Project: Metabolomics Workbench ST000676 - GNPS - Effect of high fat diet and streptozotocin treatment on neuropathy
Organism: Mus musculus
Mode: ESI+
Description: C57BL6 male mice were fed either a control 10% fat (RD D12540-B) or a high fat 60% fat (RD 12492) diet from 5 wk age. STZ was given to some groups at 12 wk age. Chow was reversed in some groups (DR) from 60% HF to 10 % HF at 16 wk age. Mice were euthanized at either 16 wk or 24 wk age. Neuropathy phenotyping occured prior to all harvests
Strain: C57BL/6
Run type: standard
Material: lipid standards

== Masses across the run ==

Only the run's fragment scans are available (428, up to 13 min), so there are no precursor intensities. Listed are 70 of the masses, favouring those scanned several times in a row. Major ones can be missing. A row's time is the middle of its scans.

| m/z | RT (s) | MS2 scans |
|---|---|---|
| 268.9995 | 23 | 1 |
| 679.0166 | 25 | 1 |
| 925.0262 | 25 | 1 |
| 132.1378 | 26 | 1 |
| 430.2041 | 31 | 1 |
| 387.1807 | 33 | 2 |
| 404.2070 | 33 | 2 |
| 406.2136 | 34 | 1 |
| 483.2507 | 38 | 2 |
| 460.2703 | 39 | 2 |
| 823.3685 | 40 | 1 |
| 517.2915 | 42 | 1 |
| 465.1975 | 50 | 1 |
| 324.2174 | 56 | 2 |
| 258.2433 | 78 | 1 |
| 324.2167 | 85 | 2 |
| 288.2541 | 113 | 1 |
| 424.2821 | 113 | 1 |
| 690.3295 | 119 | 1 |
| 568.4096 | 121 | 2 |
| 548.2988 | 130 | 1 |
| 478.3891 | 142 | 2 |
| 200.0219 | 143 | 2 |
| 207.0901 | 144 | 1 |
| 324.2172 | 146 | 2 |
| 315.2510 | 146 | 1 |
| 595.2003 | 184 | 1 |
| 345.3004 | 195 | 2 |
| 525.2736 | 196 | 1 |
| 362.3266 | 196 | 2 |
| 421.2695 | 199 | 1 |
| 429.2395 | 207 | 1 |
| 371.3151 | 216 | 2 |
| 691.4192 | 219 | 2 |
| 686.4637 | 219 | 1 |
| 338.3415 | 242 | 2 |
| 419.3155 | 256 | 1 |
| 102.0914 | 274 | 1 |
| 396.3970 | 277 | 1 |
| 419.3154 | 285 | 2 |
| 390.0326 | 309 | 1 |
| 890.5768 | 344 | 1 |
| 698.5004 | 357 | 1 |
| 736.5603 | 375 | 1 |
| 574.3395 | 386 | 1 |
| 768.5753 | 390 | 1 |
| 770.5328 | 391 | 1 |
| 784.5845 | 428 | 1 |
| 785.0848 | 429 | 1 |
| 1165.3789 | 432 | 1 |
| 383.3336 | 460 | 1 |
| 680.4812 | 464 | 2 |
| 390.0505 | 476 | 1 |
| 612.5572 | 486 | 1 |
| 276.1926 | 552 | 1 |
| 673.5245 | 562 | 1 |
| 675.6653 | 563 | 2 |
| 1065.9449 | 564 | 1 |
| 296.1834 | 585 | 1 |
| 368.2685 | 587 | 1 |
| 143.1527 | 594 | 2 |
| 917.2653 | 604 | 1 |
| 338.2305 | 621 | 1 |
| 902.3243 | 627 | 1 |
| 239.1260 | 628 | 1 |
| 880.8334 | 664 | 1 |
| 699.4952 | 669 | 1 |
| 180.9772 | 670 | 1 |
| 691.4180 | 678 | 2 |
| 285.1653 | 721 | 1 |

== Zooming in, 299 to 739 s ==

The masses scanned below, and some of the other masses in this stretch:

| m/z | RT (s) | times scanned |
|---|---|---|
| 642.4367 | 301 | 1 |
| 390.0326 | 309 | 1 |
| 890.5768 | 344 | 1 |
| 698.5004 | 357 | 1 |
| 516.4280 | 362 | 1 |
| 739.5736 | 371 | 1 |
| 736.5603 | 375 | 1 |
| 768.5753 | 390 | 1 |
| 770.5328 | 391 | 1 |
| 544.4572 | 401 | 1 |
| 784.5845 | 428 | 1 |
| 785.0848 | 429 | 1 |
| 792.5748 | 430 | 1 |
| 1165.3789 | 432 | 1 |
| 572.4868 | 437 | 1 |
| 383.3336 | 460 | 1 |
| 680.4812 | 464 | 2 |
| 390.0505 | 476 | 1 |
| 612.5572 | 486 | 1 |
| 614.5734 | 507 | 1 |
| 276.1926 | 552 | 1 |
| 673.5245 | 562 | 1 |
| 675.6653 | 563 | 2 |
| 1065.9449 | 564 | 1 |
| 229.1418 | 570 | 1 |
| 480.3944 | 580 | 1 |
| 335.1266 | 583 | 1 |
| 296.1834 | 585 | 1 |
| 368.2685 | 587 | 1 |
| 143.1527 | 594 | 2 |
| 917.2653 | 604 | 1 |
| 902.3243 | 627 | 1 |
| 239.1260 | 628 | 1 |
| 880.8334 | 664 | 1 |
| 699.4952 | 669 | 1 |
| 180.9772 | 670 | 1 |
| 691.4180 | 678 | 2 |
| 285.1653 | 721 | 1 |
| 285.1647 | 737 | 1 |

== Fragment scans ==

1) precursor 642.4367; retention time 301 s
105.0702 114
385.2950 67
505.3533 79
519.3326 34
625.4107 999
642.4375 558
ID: Ion formula probably C38H60NO7+.
Assigned peaks: 105.0702 C8H9+; 385.2950 C22H41O5+; 505.3533 C30H49O6+; 625.4107 C38H57O7+; 642.4375 C38H60NO7+ precursor

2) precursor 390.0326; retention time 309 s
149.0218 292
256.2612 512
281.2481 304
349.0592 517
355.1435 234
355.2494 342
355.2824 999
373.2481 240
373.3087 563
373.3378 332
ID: Formula: undetermined. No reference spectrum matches.

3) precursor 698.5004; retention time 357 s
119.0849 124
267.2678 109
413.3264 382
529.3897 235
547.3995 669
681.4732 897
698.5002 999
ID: Ion formula probably C42H68NO7+.
Assigned peaks: 119.0849 C9H11+; 267.2678 C18H35O+; 413.3264 C24H45O5+; 529.3897 C33H53O5+; 547.3995 C33H55O6+; 681.4732 C42H65O7+; 698.5002 C42H68NO7+ precursor

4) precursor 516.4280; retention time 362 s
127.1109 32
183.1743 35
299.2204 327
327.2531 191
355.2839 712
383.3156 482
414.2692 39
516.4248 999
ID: Likely formula C29H54O6 ([M+NH4]+, ion C29H58NO6+). Likely class: Glycerolipids.
Assigned peaks: 127.1109 C8H15O+; 183.1743 C12H23O+; 299.2204 C17H31O4+; 327.2531 C19H35O4+; 355.2839 C21H39O4+; 383.3156 C23H43O4+; 516.4248 C29H58NO6+ precursor

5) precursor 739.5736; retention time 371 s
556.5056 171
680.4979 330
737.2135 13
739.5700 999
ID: Likely formula C40H81N2O6P ([M+Na]+, ion C40H81N2NaO6P+). Likely class: Sphingolipids.
Assigned peaks: 680.4979 C37H72NNaO6P+; 739.5700 C40H81N2NaO6P+ precursor

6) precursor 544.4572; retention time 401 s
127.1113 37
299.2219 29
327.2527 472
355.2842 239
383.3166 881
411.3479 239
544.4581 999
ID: The ion is C31H62NO6+. Likely class: Glycerolipids.
Assigned peaks: 127.1113 C8H15O+; 327.2527 C19H35O4+; 355.2842 C21H39O4+; 383.3166 C23H43O4+; 411.3479 C25H47O4+; 544.4581 C31H62NO6+ precursor

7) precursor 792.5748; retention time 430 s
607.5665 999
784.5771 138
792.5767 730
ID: Level 3: PS 36:0 | C42H82NO10P | [M+H]+. Sum composition; the individual chains are not resolved.
Assigned peaks: 607.5665 C39H75O4+; 792.5767 C42H83NO10P+ precursor

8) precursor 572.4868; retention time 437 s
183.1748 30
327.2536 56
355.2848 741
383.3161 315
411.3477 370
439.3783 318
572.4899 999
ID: triacylglycerol; TG 30:0; C33H62O6; [M+NH4]+.
Assigned peaks: 183.1748 C12H23O+; 327.2536 C19H35O4+; 355.2848 C21H39O4+; 383.3161 C23H43O4+; 411.3477 C25H47O4+; 439.3783 C27H51O4+; 572.4899 C33H66NO6+ precursor

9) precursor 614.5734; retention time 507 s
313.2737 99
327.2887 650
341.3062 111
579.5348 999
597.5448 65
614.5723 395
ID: Fragments are those of a diacylglycerol. Mass fits DG 17:0_17:0, C37H72O5, as [M+NH4]+.
Assigned peaks: 313.2737 C19H37O3+; 327.2887 C20H39O3+; 579.5348 C37H71O4+; 597.5448 C37H73O5+; 614.5723 C37H76NO5+ precursor

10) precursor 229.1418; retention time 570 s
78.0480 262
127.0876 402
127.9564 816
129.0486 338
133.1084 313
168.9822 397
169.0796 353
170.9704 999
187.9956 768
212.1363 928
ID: Formula: undetermined. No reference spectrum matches.

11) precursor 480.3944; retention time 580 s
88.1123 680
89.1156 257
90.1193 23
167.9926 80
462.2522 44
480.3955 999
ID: Ion formula probably C29H52NO4+. What was isolated is the M+2 isotope of that ion.

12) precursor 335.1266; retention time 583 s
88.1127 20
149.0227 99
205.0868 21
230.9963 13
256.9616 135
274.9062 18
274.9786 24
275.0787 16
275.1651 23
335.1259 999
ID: Ion formula probably C19H20NaO4+. This ion alone may not settle the call.

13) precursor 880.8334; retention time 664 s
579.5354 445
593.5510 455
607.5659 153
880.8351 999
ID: Likely formula C55H106O6 ([M+NH4]+, ion C55H110NO6+). Likely class: Glycerolipids.
Assigned peaks: 579.5354 C37H71O4+; 593.5510 C38H73O4+; 607.5659 C39H75O4+; 880.8351 C55H110NO6+ precursor

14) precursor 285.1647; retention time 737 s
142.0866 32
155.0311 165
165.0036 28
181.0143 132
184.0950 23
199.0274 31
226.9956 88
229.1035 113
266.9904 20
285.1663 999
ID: By mass alone: 142.0866 C7H12NO2+. Formula: undetermined. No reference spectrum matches.

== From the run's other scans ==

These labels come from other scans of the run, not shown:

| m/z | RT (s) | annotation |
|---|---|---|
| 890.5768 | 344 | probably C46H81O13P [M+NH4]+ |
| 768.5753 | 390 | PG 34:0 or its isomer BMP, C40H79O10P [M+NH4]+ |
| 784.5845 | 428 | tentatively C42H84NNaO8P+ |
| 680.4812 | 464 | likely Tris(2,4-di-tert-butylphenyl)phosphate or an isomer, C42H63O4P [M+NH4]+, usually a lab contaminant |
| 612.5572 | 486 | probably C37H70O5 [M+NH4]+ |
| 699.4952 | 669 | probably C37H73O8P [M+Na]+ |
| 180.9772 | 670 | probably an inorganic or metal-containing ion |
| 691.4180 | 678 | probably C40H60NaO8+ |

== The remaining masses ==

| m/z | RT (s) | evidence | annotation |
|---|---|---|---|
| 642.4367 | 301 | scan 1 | tentatively C38H60NO7+ |
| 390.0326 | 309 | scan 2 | unknown |
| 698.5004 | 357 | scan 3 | tentatively C42H68NO7+ |
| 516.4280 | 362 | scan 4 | probably C29H54O6 [M+NH4]+ |
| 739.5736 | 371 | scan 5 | probably C40H81N2O6P [M+Na]+ |
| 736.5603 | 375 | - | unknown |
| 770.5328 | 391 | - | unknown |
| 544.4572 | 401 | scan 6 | C31H62NO6+ |
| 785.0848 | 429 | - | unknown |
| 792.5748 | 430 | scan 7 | PS 36:0, C42H82NO10P [M+H]+ |
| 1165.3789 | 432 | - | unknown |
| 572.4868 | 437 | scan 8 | TG 30:0, C33H62O6 [M+NH4]+ |
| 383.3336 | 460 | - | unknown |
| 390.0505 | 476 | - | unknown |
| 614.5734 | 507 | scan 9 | DG 17:0_17:0, C37H72O5 [M+NH4]+ |
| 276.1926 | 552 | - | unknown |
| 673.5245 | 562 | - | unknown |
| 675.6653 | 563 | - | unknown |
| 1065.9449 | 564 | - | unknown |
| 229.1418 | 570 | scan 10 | unknown |
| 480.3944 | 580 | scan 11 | perhaps an isotope peak of C29H52NO4+ |
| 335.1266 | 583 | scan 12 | tentatively C19H20NaO4+ |
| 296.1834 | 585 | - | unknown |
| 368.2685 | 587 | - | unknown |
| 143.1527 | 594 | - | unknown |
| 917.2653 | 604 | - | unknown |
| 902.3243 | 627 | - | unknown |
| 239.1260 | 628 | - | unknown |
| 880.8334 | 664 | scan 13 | probably C55H106O6 [M+NH4]+ |
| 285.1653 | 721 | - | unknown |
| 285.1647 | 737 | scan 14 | unknown |